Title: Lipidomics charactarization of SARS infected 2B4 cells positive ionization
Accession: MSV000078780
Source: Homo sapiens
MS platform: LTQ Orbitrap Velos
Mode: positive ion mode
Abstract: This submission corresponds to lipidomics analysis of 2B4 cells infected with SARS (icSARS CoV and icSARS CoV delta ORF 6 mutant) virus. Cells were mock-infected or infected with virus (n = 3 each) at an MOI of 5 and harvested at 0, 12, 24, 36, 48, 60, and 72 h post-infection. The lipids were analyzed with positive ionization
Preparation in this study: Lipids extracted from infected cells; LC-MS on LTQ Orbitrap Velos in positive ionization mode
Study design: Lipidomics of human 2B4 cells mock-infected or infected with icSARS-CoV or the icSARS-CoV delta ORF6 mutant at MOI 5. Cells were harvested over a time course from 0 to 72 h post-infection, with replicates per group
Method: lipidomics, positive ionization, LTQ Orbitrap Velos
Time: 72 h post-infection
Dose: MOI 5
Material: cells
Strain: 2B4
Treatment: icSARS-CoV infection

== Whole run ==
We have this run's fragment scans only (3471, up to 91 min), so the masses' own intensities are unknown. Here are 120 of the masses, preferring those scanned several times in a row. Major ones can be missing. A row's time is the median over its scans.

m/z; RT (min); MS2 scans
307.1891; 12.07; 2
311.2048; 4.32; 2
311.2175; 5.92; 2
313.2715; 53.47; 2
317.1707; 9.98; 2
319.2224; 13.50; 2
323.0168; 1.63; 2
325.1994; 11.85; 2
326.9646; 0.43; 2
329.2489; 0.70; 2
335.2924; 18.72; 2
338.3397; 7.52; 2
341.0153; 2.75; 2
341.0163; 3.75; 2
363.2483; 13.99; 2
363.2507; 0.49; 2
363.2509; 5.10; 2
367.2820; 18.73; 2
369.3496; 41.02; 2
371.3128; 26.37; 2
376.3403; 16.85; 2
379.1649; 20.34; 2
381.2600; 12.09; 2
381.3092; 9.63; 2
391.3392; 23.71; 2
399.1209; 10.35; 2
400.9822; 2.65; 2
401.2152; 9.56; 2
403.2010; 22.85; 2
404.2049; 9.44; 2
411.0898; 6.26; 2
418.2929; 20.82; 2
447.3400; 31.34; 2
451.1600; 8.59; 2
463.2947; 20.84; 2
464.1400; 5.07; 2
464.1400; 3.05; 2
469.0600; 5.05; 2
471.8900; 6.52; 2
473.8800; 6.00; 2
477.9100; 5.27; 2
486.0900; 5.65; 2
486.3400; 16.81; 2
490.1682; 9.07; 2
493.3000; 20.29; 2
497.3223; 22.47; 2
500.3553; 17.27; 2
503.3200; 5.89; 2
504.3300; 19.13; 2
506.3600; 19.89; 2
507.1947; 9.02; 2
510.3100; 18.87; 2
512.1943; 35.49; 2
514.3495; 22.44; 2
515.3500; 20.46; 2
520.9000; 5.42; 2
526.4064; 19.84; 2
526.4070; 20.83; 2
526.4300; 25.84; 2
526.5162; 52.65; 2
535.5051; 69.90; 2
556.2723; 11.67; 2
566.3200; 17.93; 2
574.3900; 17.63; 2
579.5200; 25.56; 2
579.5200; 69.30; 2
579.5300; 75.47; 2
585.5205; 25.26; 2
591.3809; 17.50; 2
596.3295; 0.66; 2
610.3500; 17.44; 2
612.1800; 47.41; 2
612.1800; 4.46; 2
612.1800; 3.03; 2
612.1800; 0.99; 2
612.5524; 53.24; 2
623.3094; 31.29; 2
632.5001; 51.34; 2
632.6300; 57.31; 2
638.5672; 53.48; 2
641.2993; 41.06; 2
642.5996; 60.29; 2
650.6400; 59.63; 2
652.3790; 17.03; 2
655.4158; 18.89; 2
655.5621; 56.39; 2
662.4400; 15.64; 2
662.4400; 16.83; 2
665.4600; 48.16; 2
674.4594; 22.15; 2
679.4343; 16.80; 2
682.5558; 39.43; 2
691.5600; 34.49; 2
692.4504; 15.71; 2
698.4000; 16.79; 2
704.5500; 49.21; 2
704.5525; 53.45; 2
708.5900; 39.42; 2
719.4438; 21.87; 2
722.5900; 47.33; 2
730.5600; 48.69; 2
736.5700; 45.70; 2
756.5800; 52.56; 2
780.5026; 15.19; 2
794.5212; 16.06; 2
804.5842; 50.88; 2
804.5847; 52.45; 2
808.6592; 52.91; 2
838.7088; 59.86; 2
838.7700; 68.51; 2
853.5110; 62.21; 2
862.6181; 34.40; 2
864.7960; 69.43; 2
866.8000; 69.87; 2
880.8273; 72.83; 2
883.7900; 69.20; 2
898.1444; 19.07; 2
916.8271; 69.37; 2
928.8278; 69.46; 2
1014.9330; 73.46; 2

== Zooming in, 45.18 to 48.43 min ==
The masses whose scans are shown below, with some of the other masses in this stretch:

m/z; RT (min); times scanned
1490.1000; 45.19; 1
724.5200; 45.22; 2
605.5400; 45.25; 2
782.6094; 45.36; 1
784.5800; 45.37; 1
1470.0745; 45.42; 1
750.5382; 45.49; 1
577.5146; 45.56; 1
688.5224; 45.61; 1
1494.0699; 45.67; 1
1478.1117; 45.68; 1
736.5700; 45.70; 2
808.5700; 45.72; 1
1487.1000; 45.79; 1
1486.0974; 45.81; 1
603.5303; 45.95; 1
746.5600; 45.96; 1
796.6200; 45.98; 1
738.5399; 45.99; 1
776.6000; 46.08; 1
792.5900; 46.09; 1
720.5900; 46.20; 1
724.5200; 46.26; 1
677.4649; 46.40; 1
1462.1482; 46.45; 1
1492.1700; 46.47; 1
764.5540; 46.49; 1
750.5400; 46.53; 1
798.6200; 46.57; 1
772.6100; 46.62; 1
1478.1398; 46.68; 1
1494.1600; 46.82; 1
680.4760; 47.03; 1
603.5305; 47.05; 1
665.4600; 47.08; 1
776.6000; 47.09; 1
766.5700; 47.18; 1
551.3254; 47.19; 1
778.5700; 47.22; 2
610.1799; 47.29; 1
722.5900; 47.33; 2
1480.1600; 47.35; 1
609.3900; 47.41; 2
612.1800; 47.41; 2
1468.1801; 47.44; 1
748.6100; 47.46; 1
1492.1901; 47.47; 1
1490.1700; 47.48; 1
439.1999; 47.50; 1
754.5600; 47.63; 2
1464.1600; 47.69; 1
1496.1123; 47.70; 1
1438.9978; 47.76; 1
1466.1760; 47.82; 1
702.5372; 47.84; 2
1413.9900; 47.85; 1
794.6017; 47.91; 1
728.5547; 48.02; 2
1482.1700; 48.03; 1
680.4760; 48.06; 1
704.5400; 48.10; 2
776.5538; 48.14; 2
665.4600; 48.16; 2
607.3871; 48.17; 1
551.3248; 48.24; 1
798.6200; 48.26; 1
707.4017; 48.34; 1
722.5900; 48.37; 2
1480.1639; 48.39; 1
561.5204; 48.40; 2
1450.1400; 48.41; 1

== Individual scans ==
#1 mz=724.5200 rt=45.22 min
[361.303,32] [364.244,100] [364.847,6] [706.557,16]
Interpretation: Tentative composition C41H75NO7P+. This scan alone may not settle the call.

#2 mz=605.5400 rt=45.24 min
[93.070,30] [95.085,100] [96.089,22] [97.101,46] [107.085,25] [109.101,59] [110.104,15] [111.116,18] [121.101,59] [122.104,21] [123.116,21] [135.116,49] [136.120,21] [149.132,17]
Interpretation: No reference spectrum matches. No confident formula. Small ions: 135.116 C10H15+, 121.101 C9H13+, 109.101 C8H13+, 97.101 C7H13+, 95.085 C7H11+.

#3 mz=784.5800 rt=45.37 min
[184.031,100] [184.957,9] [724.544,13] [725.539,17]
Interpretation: Likely formula C44H82NO8P ([M+H]+, ion C44H83NO8P+). Likely class: Glycerophospholipids.

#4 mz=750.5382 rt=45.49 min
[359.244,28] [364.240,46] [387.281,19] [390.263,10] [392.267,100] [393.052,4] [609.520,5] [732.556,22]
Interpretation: Probably PE O-38:6, C43H76NO7P, as [M+H]+.

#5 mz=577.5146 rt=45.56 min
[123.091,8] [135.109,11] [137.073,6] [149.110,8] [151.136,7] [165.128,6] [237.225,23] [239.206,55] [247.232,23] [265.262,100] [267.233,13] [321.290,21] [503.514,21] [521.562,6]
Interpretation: Composition C37H69O4+; not identified further. This scan alone may not settle the call.

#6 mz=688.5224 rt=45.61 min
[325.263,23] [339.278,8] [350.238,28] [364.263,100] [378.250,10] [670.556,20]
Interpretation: Tentative composition C38H75NO7P+.

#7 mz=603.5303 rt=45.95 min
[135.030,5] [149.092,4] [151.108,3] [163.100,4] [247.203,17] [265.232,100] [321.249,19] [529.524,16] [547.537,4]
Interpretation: Composition C39H71O4+; not identified further. This scan alone may not settle the call.

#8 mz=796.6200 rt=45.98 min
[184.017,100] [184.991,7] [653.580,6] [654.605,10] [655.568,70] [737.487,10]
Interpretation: Tentative composition C46H87NO7P+. This scan alone may not settle the call.

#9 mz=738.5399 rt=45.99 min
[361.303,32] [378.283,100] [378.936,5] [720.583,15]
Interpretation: Tentative composition C42H77NO7P+. This scan alone may not settle the call.

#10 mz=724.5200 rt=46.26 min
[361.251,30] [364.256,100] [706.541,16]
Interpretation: Tentative composition C41H75NO7P+. This scan alone may not settle the call.

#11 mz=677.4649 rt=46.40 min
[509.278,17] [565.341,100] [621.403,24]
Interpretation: Fragments: 621.403 C39H58O4P+, 565.341 C35H50O4P+. Tentative composition C43H66O4P+.

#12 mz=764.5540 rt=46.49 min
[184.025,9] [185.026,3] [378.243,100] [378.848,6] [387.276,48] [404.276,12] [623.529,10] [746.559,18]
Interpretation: Composition C44H79NO7P+; not identified further. This scan alone may not settle the call.

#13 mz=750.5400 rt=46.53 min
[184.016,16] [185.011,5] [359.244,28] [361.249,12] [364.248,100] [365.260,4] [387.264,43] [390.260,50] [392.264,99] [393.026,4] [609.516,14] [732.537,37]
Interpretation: Composition C43H77NO7P+; not identified further. This scan alone may not settle the call.

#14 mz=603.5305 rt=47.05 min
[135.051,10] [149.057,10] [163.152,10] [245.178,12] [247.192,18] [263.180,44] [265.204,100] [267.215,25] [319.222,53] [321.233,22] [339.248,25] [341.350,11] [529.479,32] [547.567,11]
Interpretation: Composition C39H71O4+; not identified further. This scan alone may not settle the call.

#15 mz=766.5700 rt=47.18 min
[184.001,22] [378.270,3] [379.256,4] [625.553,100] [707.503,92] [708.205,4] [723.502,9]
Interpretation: Tentative composition C44H81NO7P+. Likely class: Glycerophospholipids. This scan alone may not settle the call.

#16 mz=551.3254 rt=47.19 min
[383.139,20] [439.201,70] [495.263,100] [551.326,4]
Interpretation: Fragment formulas: 495.263 C30H40O4P+, 439.201 C26H32O4P+, 383.139 C22H24O4P+. Likely formula C34H47O4P ([M+H]+, ion C34H48O4P+).
Possible structures for C34H47O4P [M+H]+ (probability): 0.16 bis(2,4-ditert-butylphenyl) phenyl phosphate, CC(C)(C)c1ccc(OP(=O)(Oc2ccccc2)Oc2ccc(C(C)(C)C)cc2C(C)(C)C)c(C(C)(C)C)c1 | 0.03 CC(C)(C)c1ccc(OP(=O)(Oc2ccc(C(C)(C)C)cc2)Oc2ccc(C(C)(C)C)cc2C(C)(C)C)cc1 (in silico) | 0.81 something else

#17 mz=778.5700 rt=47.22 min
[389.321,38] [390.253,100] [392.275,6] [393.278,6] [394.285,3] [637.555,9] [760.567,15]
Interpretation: Likely formula C45H80NO7P ([M+H]+, ion C45H81NO7P+). Likely class: Glycerophospholipids. This scan alone may not settle the call.

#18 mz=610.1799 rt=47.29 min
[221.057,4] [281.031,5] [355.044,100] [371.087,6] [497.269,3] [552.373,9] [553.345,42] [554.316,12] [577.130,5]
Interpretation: Likely siloxane background ion. This scan alone may not settle the call.

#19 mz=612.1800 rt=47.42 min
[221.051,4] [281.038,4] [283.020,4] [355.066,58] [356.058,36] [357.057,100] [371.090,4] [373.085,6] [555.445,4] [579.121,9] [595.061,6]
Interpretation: Likely siloxane background ion. This scan alone may not settle the call.

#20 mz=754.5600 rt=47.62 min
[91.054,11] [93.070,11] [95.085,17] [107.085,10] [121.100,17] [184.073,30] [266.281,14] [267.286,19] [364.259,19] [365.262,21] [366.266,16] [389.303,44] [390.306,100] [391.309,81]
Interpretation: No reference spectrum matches. No confident formula. Small ions: 121.100 C9H13+, 107.085 C8H11+, 95.085 C7H11+, 93.070 C7H9+, 91.054 C7H7+.

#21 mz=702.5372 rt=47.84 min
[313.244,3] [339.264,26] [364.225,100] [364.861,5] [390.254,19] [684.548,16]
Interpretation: Tentative composition C39H77NO7P+. This scan alone may not settle the call.

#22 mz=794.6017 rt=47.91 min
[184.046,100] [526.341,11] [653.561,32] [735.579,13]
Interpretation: Tentative composition C46H85NO7P+.

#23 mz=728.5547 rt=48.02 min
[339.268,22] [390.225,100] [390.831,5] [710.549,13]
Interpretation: Tentative composition C41H79NO7P+.

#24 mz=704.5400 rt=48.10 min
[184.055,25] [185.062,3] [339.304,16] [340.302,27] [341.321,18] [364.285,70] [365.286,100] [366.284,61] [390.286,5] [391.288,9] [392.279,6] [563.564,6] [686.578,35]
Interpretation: Tentative composition C42H74NO7+. This scan alone may not settle the call.

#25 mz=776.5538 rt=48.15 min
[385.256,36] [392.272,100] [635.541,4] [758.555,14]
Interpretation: Composition C45H79NO7P+; not identified further. This scan alone may not settle the call.

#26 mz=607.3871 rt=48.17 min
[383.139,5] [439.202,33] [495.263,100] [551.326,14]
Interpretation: Likely formula C38H55O4P ([M+H]+, ion C38H56O4P+). Likely class: Organic phosphoric acids and derivatives.
Possible structures for C38H55O4P [M+H]+ (probability): 0.16 CC(C)(C)c1ccc(OP(=O)(Oc2ccc(C(C)(C)C)cc2C(C)(C)C)Oc2ccc(C(C)(C)C)cc2C(C)(C)C)cc1 (in silico) | 0.04 (2-tert-butylphenyl) bis(2,4-ditert-butylphenyl) phosphate, CC(C)(C)c1ccc(OP(=O)(Oc2ccccc2C(C)(C)C)Oc2ccc(C(C)(C)C)cc2C(C)(C)C)c(C(C)(C)C)c1 | 0.80 something else

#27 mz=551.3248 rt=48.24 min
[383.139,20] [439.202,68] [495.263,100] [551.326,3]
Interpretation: Likely formula C34H47O4P ([M+H]+, ion C34H48O4P+).
Possible structures for C34H47O4P [M+H]+ (probability): 0.14 bis(2,4-ditert-butylphenyl) phenyl phosphate, CC(C)(C)c1ccc(OP(=O)(Oc2ccccc2)Oc2ccc(C(C)(C)C)cc2C(C)(C)C)c(C(C)(C)C)c1 | 0.03 CC(C)(C)c1ccc(OP(=O)(Oc2ccc(C(C)(C)C)cc2)Oc2ccc(C(C)(C)C)cc2C(C)(C)C)cc1 (in silico) | 0.83 something else

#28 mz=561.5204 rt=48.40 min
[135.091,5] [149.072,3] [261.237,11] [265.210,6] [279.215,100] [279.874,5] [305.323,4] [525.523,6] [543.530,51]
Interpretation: Tentative composition C37H69O3+. This scan alone may not settle the call. Much of the strong signal is not assigned to this ion.

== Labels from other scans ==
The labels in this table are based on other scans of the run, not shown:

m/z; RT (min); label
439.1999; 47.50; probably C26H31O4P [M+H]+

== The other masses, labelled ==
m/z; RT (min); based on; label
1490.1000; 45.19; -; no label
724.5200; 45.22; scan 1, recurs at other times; tentatively C41H75NO7P+ (perhaps background, or a peak's tail)
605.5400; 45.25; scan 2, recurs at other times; no label (perhaps background, or a peak's tail)
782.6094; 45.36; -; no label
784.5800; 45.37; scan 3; probably C44H82NO8P [M+H]+
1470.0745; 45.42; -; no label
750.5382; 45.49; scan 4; likely PE O-38:6, C43H76NO7P [M+H]+
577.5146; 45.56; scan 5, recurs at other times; probably C37H69O4+ (perhaps background, or a peak's tail)
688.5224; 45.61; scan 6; tentatively C38H75NO7P+
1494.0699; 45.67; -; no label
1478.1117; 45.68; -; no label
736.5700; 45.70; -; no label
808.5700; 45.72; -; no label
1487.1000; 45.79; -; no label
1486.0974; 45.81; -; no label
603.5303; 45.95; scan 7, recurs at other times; probably C39H71O4+ (perhaps background, or a peak's tail)
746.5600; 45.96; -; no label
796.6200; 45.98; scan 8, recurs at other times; tentatively C46H87NO7P+ (perhaps background, or a peak's tail)
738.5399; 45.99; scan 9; tentatively C42H77NO7P+
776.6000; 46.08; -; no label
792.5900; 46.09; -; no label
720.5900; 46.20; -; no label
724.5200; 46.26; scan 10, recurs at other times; tentatively C41H75NO7P+ (perhaps background, or a peak's tail)
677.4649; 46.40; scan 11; tentatively C43H66O4P+
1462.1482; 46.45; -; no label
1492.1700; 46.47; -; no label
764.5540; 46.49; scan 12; probably C44H79NO7P+
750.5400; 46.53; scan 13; probably C43H77NO7P+
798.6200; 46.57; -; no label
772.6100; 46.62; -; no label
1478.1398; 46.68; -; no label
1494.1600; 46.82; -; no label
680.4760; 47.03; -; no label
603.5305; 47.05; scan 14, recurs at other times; probably C39H71O4+ (perhaps background, or a peak's tail)
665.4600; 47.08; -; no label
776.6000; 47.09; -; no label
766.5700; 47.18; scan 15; tentatively C44H81NO7P+
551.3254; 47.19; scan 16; probably C34H47O4P [M+H]+
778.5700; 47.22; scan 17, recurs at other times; probably C45H80NO7P [M+H]+ (perhaps background, or a peak's tail)
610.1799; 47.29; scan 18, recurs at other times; probably a siloxane background ion (perhaps background, or a peak's tail)
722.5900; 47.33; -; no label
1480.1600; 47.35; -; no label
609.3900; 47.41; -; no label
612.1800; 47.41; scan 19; probably a siloxane background ion
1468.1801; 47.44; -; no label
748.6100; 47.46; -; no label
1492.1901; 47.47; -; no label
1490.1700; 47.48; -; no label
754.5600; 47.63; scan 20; no label
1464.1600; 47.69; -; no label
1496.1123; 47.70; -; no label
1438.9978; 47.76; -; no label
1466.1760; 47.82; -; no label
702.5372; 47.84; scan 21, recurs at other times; tentatively C39H77NO7P+ (perhaps background, or a peak's tail)
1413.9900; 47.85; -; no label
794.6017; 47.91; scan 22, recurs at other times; tentatively C46H85NO7P+ (perhaps background, or a peak's tail)
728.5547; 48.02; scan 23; tentatively C41H79NO7P+
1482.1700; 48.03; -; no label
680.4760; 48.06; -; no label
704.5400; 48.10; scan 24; tentatively C42H74NO7+
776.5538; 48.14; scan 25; probably C45H79NO7P+
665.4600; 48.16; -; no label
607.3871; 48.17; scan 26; probably C38H55O4P [M+H]+
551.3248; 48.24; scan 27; probably C34H47O4P [M+H]+
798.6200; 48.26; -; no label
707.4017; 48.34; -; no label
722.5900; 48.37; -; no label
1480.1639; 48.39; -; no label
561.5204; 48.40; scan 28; tentatively C37H69O3+ (the spectrum may be mixed)
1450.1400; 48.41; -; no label